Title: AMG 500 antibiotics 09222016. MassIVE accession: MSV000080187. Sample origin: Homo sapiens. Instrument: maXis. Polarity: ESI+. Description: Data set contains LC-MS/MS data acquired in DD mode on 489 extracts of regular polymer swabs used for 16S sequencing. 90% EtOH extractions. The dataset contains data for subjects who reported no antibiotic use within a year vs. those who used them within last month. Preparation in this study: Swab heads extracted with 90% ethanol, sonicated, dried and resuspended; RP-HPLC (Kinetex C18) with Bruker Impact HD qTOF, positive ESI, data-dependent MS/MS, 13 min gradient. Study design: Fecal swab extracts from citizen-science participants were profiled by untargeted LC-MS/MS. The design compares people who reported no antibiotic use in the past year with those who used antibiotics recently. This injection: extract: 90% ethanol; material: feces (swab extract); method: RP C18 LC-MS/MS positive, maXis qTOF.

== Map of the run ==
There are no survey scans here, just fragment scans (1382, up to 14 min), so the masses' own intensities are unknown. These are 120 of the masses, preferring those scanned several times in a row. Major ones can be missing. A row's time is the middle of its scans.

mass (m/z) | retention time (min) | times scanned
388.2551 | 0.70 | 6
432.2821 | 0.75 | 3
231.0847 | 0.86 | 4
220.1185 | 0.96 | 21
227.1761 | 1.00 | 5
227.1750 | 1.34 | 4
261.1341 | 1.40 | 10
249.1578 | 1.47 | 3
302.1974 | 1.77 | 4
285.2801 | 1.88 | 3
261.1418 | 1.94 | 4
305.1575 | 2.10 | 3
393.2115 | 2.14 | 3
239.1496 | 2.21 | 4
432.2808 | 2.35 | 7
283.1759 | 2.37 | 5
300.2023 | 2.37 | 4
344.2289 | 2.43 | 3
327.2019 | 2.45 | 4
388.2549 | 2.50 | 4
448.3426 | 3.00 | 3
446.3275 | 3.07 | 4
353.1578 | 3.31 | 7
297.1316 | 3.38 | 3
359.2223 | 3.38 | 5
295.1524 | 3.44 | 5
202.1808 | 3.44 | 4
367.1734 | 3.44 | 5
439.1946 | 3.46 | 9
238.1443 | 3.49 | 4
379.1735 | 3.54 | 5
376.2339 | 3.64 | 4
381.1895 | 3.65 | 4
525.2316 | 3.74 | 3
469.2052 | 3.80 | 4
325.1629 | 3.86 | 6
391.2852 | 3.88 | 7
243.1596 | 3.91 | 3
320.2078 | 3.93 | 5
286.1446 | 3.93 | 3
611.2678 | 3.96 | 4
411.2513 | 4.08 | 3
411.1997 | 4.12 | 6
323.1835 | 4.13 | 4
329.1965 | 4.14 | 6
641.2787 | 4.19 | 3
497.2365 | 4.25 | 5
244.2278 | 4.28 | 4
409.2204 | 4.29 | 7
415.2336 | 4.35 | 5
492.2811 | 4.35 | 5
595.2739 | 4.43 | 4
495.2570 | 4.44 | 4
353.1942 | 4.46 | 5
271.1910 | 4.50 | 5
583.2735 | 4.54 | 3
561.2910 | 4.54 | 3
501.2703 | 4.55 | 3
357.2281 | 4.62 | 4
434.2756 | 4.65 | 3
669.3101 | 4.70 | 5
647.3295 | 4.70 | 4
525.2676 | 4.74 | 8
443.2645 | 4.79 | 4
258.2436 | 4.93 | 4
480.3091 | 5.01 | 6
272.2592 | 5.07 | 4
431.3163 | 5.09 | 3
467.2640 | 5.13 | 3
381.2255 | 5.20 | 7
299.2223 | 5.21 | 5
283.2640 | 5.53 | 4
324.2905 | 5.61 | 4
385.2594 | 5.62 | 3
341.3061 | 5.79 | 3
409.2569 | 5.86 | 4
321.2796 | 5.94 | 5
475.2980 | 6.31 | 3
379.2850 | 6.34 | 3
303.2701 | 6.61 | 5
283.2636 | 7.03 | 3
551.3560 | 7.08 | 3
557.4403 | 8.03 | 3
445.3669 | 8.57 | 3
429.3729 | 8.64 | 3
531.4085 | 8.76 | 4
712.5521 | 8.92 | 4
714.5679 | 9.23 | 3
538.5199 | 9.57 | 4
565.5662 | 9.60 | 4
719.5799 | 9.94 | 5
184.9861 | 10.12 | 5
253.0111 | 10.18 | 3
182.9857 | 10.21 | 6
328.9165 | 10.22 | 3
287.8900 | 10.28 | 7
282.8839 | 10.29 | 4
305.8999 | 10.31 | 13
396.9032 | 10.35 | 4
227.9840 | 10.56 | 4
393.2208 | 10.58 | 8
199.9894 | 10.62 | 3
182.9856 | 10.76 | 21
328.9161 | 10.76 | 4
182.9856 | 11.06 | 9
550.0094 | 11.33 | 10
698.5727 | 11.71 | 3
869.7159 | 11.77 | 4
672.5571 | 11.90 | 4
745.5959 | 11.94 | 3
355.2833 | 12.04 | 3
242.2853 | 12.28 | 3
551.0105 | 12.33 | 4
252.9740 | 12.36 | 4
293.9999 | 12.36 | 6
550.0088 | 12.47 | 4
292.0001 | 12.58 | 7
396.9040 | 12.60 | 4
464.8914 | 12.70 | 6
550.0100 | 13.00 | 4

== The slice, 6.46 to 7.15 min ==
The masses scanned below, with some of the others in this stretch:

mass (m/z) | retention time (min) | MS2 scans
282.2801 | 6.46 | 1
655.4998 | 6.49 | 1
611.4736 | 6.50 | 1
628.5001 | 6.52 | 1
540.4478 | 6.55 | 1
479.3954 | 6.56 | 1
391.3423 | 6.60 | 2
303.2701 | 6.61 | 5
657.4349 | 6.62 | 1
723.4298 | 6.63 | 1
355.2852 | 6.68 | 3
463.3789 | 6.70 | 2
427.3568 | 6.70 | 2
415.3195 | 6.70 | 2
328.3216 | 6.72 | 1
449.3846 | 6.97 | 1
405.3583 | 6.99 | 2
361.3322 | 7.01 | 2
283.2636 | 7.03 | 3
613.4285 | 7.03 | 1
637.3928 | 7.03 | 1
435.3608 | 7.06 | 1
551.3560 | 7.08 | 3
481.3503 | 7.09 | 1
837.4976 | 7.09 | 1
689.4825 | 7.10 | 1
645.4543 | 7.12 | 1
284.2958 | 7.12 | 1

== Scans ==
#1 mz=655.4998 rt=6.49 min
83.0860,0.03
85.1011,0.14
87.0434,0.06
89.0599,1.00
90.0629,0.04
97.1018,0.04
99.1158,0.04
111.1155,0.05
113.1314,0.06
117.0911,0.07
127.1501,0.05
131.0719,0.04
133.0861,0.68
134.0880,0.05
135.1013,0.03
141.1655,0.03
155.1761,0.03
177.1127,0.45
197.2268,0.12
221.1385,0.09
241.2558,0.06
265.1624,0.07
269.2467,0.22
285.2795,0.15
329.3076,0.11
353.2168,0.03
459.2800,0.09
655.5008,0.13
C34H71O11+; most likely C34H70O11 as [M+H]+. No structure assigned. Class: Organooxygen compounds.
Structure candidates for C34H70O11 [M+H]+, most likely first: CCCCCCCCCCCCCCOCCOCCOCCOCCOCCOCCOCCOCCOCCOCCO, p=0.47; none of these, p=0.53
Assigned peaks: 85.1011: C6H13+; 87.0434: C4H7O2+; 89.0599: C4H9O2+; 117.0911: C6H13O2+; 133.0861: C6H13O3+; 177.1127: C8H17O4+; 197.2268: C14H29+; 221.1385: C10H21O5+; 269.2467: C17H33O2+; 285.2795: C18H37O2+; 459.2800: C20H43O11+; 655.5008: C34H71O11+ precursor

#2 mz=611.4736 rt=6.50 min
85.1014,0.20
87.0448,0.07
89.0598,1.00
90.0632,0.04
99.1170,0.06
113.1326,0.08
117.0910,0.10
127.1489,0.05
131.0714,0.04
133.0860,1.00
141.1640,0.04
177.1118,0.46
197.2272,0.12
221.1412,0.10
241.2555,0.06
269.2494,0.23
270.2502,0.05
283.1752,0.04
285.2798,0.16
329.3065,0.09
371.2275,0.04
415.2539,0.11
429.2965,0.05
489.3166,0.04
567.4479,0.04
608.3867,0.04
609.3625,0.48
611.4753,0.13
Tentatively CCCCCCCCCCCCCCOCCOCCOCCOCCOCCOCCOCCOCCOCCO or a related isomer (C32H66O10, [M+H]+). Class: Organooxygen compounds.
Structure candidates for C32H66O10 [M+H]+, most likely first: CCCCCCCCCCCCCCOCCOCCOCCOCCOCCOCCOCCOCCOCCO, p=0.40; none of these, p=0.60
Assigned peaks: 85.1014: C6H13+; 87.0448: C4H7O2+; 89.0598: C4H9O2+; 99.1170: C7H15+; 113.1326: C8H17+; 117.0910: C6H13O2+; 127.1489: C9H19+; 133.0860: C6H13O3+; 177.1118: C8H17O4+; 197.2272: C14H29+; 283.1752: C12H27O7+; 285.2798: C18H37O2+; 371.2275: C16H35O9+; 415.2539: C18H39O10+; 567.4479: C30H63O9+ loss of C2H4O; 611.4753: C32H67O10+ precursor

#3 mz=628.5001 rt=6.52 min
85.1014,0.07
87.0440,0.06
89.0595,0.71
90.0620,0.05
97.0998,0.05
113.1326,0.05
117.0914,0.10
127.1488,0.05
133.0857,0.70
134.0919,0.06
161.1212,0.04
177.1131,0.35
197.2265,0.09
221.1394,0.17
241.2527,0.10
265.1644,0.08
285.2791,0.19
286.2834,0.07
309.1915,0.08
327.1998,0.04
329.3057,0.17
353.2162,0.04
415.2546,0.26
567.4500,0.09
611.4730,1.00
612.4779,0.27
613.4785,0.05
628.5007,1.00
Elutes with scan 2, and the two masses fit one molecule, C32H66O10, as [M+H]+ there and [M+NH4]+ here. Tentatively CCCCCCCCCCCCCCOCCOCCOCCOCCOCCOCCOCCOCCOCCO or a related isomer (C32H66O10, [M+NH4]+). Class: Organooxygen compounds.
Structure candidates for C32H66O10 [M+NH4]+, most likely first: CCCCCCCCCCCCCCOCCOCCOCCOCCOCCOCCOCCOCCOCCO, p=0.29; none of these, p=0.71
Assigned peaks: 85.1014: C6H13+; 87.0440: C4H7O2+; 89.0595: C4H9O2+; 113.1326: C8H17+; 117.0914: C6H13O2+; 127.1488: C9H19+; 133.0857: C6H13O3+; 177.1131: C8H17O4+; 197.2265: C14H29+; 241.2527: C16H33O+; 265.1644: C12H25O6+; 285.2791: C18H37O2+; 309.1915: C14H29O7+; 329.3057: C20H41O3+; 415.2546: C18H39O10+; 611.4730: C32H67O10+ loss of NH3; 628.5007: C32H70NO10+ precursor

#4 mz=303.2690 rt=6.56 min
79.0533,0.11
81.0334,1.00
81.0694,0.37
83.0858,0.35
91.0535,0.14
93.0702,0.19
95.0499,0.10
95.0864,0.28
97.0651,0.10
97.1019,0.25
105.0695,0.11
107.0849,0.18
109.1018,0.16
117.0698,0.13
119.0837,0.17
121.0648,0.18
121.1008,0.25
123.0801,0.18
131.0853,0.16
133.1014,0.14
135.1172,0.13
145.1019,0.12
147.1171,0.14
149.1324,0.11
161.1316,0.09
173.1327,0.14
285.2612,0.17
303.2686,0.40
Ion formula C21H35O+; adduct and structure open.
Structure candidates for C21H34O [M+H]+, most likely first: 2-[(8Z,11Z)-heptadeca-8,11-dienyl]furan, CCCCCC=CCC=CCCCCCCCc1ccco1, p=0.11; none of these, p=0.89
Assigned peaks: 79.0533: C6H7+; 81.0334: C5H5O+; 81.0694: C6H9+; 83.0858: C6H11+; 91.0535: C7H7+; 93.0702: C7H9+; 95.0499: C6H7O+; 95.0864: C7H11+; 97.0651: C6H9O+; 97.1019: C7H13+; 105.0695: C8H9+; 107.0849: C8H11+; 109.1018: C8H13+; 117.0698: C9H9+; 121.0648: C8H9O+; 121.1008: C9H13+; 123.0801: C8H11O+; 131.0853: C10H11+; 133.1014: C10H13+; 135.1172: C10H15+; 145.1019: C11H13+; 147.1171: C11H15+; 149.1324: C11H17+; 161.1316: C12H17+; 173.1327: C13H17+; 303.2686: C21H35O+ precursor

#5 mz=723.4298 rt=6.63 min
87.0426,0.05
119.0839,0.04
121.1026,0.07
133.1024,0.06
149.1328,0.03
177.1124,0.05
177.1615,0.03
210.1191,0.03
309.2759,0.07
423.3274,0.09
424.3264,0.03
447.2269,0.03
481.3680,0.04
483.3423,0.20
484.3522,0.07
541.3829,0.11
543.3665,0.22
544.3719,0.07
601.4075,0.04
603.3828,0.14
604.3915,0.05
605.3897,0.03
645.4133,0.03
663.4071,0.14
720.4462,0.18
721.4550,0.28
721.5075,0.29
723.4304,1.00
Precursor loses C2H4O2 to 663.4071, C6H12O6 to 543.3665. Fragments with one fitting formula: 149.1328 C11H17+.

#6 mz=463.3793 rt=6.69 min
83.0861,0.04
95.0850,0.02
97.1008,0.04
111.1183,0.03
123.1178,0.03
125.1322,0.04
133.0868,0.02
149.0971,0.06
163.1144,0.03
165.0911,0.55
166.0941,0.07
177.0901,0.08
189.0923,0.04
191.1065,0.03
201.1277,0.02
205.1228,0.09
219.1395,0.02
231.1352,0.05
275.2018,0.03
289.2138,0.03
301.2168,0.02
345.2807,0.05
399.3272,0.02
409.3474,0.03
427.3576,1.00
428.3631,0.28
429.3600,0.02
Tentatively Cc1c(C)c2c(c(C)c1O)CCC(C)(CCCC(C)CCCC(C)(O)CCCC(C)(C)O)O2 or a related isomer (C29H50O4, [M+H]+).
Structure candidates for C29H50O4 [M+H]+, most likely first: Cc1c(C)c2c(c(C)c1O)CCC(C)(CCCC(C)CCCC(C)(O)CCCC(C)(C)O)O2, p=0.37; CC1=C(C)C(=O)C(CCC(C)(O)CCCC(C)CCCC(C)CCCC(C)(C)O)=C(C)C1=O, p=0.10; Cc1c(C)c2c(c(C)c1O)CCC(C)(CCCC(C)CC(O)CC(C)CCCC(C)(C)O)O2, p=0.09; Cc1c(C)c2c(c(C)c1O)CC(O)C(C)(CCCC(C)CCCC(C)CCCC(C)CO)O2 (in silico), p=0.04; none of these, p=0.40
Assigned peaks: 83.0861: C6H11+; 97.1008: C7H13+; 125.1322: C9H17+; 165.0911: C10H13O2+; 177.0901: C11H13O2+; 205.1228: C13H17O2+; 427.3576: C29H47O2+ loss of 2 H2O

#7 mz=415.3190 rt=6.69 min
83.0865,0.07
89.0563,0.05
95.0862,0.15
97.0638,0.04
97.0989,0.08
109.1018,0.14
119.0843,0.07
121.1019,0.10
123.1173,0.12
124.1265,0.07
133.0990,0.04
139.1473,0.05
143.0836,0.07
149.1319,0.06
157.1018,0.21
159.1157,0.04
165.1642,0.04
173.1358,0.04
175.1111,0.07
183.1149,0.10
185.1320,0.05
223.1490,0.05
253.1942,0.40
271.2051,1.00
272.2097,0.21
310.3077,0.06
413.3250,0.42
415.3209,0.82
Fragments with one fitting formula: 149.1319 C11H17+, 123.1173 C9H15+, 109.1018 C8H13+.

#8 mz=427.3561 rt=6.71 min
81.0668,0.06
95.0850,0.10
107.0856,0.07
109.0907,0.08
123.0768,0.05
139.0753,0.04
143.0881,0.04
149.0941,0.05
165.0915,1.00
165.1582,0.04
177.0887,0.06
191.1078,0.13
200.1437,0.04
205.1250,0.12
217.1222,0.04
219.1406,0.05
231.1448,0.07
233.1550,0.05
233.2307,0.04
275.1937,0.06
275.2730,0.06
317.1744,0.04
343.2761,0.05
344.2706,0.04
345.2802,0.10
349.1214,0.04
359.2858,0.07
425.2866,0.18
Elutes with scan 6, and the two masses fit one molecule, C29H50O4, as [M+H]+ there and [M+H-2H2O]+ here. Without that clue: Fragments with one fitting formula: 165.0915 C10H13O2+, 107.0856 C8H11+, 95.0850 C7H11+. Candidate ion formulas, none certain: C29H47O2+, score 0.11.

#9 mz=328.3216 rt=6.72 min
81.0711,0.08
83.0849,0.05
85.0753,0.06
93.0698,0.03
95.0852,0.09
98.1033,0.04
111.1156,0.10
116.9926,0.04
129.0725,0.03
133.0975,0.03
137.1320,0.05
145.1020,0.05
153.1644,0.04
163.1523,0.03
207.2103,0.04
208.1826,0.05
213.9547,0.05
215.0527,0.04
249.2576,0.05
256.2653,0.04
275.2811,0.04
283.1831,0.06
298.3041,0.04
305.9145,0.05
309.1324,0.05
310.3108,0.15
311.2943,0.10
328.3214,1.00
Tentatively NAE 18:0, CCCCCCCCCCCCCCCCCC(=O)NCCO or a related isomer (C20H41NO2, [M+H]+).

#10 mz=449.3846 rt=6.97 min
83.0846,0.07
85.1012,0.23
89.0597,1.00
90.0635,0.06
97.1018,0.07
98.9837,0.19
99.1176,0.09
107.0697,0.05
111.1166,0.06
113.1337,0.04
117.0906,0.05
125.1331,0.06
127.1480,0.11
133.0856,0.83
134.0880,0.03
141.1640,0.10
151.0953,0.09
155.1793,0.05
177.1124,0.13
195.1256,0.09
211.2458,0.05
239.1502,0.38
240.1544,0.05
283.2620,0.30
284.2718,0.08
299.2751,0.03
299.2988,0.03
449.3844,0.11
Tentatively CCCCCCCCCCCCCCCOCCOCCOCCOCCOCCO or a related isomer (C25H52O6, [M+H]+).
Structure candidates for C25H52O6 [M+H]+, most likely first: CCCCCCCCCCCCCCCOCCOCCOCCOCCOCCO, p=0.23; none of these, p=0.77
Assigned peaks: 83.0846: C6H11+; 85.1012: C6H13+; 97.1018: C7H13+; 99.1176: C7H15+; 107.0697: C4H11O3+; 111.1166: C8H15+; 117.0906: C6H13O2+; 125.1331: C9H17+; 127.1480: C9H19+; 141.1640: C10H21+; 155.1793: C11H23+; 449.3844: C25H53O6+ precursor

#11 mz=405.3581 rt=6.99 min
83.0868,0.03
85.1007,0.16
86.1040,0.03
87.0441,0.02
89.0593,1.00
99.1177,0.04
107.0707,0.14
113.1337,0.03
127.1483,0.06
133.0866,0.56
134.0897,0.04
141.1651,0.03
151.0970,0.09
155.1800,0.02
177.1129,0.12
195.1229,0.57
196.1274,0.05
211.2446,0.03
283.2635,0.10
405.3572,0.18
Tentatively 2-[2-[2-(2-pentadecoxyethoxy)ethoxy]ethoxy]ethanol, CCCCCCCCCCCCCCCOCCOCCOCCOCCO or a related isomer (C23H48O5, [M+H]+).
Assigned peaks: 85.1007: C6H13+; 107.0707: C4H11O3+; 127.1483: C9H19+; 151.0970: C6H15O4+; 195.1229: C8H19O5+; 405.3572: C23H49O5+ precursor

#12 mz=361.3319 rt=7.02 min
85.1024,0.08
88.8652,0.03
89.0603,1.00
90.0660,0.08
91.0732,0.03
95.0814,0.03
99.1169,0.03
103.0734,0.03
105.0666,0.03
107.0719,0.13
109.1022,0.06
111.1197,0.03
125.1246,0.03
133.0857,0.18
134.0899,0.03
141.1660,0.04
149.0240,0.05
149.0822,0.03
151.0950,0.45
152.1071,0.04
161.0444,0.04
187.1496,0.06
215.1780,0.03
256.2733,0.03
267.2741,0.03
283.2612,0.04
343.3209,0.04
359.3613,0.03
Tentatively 2-[2-(2-pentadecoxyethoxy)ethoxy]ethanol, CCCCCCCCCCCCCCCOCCOCCOCCO or a related isomer (C21H44O4, [M+H]+). A better scan would help confirm this.
Assigned peaks: 109.1022: C8H13+

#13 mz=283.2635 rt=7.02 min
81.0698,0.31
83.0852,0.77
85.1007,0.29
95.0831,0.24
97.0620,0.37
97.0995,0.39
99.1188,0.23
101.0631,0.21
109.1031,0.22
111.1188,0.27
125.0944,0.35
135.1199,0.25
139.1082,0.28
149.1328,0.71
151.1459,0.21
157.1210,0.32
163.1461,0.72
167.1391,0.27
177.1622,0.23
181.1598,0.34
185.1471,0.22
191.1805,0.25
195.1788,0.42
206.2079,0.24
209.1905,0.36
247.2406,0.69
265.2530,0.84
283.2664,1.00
Precursor loses H2O to 265.2530. Fragments with one fitting formula: 85.1007 C6H13+, 83.0852 C6H11+, 81.0698 C6H9+.

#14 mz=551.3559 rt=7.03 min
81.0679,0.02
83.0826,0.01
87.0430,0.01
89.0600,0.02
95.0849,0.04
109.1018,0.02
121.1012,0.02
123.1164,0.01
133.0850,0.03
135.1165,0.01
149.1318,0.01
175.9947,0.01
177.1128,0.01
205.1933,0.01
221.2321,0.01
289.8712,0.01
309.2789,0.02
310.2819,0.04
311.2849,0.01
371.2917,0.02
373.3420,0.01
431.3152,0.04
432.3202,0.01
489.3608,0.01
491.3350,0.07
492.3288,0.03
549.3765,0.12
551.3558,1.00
Tentative composition C29H52NaO8+.
Assigned peaks: 95.0849: C7H11+; 109.1018: C8H13+; 121.1012: C9H13+; 123.1164: C9H15+; 135.1165: C10H15+; 149.1318: C11H17+; 309.2789: C20H37O2+; 371.2917: C23H40NaO2+; 431.3152: C27H43O4+; 491.3350: C27H48NaO6+ loss of C2H4O2; 551.3558: C29H52NaO8+ precursor

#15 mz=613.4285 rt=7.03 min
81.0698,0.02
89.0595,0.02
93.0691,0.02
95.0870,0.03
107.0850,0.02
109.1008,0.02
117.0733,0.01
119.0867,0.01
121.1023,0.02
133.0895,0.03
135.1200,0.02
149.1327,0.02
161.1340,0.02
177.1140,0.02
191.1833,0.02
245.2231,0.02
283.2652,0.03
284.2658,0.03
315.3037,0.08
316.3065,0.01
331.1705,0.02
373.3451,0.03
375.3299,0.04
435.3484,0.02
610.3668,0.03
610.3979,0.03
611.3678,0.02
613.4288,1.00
Fragments with one fitting formula: 149.1327 C11H17+, 109.1008 C8H13+, 107.0850 C8H11+, 89.0595 C4H9O2+, 81.0698 C6H9+. Often a marker: 89.0595 (polyethylene glycol unit); isomers are possible.

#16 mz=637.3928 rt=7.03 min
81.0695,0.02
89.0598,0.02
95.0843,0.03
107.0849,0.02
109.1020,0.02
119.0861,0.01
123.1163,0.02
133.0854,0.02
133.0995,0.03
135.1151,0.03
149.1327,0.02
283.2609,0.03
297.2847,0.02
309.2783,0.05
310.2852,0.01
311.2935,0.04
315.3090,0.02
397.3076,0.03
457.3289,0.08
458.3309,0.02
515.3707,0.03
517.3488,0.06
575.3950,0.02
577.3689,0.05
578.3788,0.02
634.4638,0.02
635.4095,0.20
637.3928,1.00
Tentative composition C33H58NaO10+. This spectrum alone may not be enough to confirm it.
Assigned peaks: 81.0695: C6H9+; 89.0598: C4H9O2+; 107.0849: C8H11+; 109.1020: C8H13+; 119.0861: C9H11+; 123.1163: C9H15+; 133.0854: C6H13O3+; 149.1327: C11H17+; 309.2783: C20H37O2+; 311.2935: C20H39O2+; 397.3076: C25H42NaO2+; 457.3289: C27H46NaO4+; 515.3707: C30H52NaO5+; 517.3488: C29H50NaO6+; 577.3689: C31H54NaO8+ loss of C2H4O2; 637.3928: C33H58NaO10+ precursor

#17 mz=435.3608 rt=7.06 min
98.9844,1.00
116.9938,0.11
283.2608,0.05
C24H52O4P+; most likely C24H51O4P as [M+H]+. No structure assigned. Class: Organic phosphoric acids and derivatives.
Assigned peaks: 98.9844: H4O4P+

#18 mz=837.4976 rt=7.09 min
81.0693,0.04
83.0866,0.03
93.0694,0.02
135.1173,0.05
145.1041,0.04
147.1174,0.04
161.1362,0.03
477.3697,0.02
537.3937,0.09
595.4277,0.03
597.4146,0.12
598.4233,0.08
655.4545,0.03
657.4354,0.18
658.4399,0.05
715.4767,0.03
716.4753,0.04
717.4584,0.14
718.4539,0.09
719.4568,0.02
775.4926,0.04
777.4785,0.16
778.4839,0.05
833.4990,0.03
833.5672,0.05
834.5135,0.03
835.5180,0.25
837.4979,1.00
Fragments with one fitting formula: 135.1173 C10H15+, 93.0694 C7H9+, 81.0693 C6H9+.

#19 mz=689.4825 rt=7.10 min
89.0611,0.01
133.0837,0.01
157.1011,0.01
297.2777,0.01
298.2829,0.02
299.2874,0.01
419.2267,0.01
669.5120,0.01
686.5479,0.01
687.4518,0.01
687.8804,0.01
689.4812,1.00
Tentative composition C35H70NaO11+. Another ion of the same compound would help confirm this.

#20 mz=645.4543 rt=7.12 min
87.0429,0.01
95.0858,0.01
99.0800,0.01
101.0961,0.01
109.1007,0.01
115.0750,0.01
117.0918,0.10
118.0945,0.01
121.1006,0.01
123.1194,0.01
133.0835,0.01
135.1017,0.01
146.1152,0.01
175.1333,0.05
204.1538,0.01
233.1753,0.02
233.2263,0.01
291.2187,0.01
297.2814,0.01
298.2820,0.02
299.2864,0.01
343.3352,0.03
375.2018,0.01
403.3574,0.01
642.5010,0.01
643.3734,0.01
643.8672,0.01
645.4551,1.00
Tentative composition C33H66NaO10+. Another ion of the same compound would help confirm this.
Assigned peaks: 95.0858: C7H11+; 99.0800: C6H11O+; 101.0961: C6H13O+; 109.1007: C8H13+; 115.0750: C6H11O2+; 117.0918: C6H13O2+; 121.1006: C9H13+; 135.1017: C6H15O3+; 175.1333: C9H19O3+; 233.1753: C12H25O4+; 233.2263: C17H29+; 343.3352: C25H43+; 645.4551: C33H66NaO10+ precursor

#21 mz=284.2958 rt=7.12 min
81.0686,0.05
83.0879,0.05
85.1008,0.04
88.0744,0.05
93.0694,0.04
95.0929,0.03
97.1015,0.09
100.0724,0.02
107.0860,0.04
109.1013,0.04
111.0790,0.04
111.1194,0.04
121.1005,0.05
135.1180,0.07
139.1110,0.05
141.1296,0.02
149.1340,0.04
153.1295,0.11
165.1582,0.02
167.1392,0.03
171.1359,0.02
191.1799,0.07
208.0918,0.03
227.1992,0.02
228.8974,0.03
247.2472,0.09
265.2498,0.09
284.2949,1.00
Tentative composition C18H38NO+. A better scan would help confirm this.

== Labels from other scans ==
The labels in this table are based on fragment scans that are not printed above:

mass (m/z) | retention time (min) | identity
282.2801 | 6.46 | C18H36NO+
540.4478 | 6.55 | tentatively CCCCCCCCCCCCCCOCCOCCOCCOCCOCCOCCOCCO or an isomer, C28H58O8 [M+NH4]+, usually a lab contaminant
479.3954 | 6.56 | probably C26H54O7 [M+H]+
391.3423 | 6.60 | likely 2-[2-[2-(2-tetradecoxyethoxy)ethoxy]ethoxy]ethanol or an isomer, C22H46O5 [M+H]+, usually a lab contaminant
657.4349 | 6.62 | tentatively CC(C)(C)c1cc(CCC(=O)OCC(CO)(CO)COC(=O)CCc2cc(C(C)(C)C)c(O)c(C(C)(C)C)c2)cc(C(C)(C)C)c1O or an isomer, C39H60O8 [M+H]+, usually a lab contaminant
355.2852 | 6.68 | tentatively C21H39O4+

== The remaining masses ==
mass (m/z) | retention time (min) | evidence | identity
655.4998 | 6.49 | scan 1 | probably C34H70O11 [M+H]+
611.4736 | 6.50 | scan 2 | tentatively CCCCCCCCCCCCCCOCCOCCOCCOCCOCCOCCOCCOCCOCCO or an isomer, C32H66O10 [M+H]+, usually a lab contaminant
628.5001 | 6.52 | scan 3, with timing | probably [M+NH4]+ of the molecule that gives 611.4736 (tentatively CCCCCCCCCCCCCCOCCOCCOCCOCCOCCOCCOCCOCCOCCO or an isomer), usually a lab contaminant
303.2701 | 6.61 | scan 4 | C21H35O+
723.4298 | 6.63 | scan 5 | unlabelled
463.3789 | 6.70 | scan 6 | tentatively Cc1c(C)c2c(c(C)c1O)CCC(C)(CCCC(C)CCCC(C)(O)CCCC(C)(C)O)O2 or an isomer, C29H50O4 [M+H]+
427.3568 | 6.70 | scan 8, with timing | probably [M+H-2H2O]+ of the molecule that gives 463.3789 (C29H50O4)
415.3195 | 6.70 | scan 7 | unlabelled
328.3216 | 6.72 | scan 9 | tentatively NAE 18:0 or an isomer, C20H41NO2 [M+H]+
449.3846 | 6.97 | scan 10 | tentatively CCCCCCCCCCCCCCCOCCOCCOCCOCCOCCO or an isomer, C25H52O6 [M+H]+, usually a lab contaminant
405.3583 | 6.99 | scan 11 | tentatively 2-[2-[2-(2-pentadecoxyethoxy)ethoxy]ethoxy]ethanol or an isomer, C23H48O5 [M+H]+, usually a lab contaminant
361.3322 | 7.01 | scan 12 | tentatively 2-[2-(2-pentadecoxyethoxy)ethoxy]ethanol or an isomer, C21H44O4 [M+H]+, usually a lab contaminant
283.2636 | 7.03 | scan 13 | unlabelled
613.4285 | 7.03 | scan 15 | unlabelled
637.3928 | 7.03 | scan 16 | tentatively C33H58NaO10+
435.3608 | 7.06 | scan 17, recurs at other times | probably C24H51O4P [M+H]+ (perhaps background, or a peak's tail)
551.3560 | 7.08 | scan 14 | tentatively C29H52NaO8+
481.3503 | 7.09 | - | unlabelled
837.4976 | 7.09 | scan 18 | unlabelled
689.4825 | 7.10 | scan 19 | tentatively C35H70NaO11+
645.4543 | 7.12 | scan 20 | tentatively C33H66NaO10+
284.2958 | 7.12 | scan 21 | tentatively C18H38NO+

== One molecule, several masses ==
- At 6.50 min, 2 masses probably come from one molecule, tentatively CCCCCCCCCCCCCCOCCOCCOCCOCCOCCOCCOCCOCCOCCO or an isomer (C32H66O10), usually a lab contaminant: 611.4736 [M+H]+ and 628.5001 [M+NH4]+.
- At 6.70 min, 2 masses probably come from one molecule, tentatively Cc1c(C)c2c(c(C)c1O)CCC(C)(CCCC(C)CCCC(C)(O)CCCC(C)(C)O)O2 or an isomer (C29H50O4): 463.3789 [M+H]+ and 427.3568 [M+H-2H2O]+.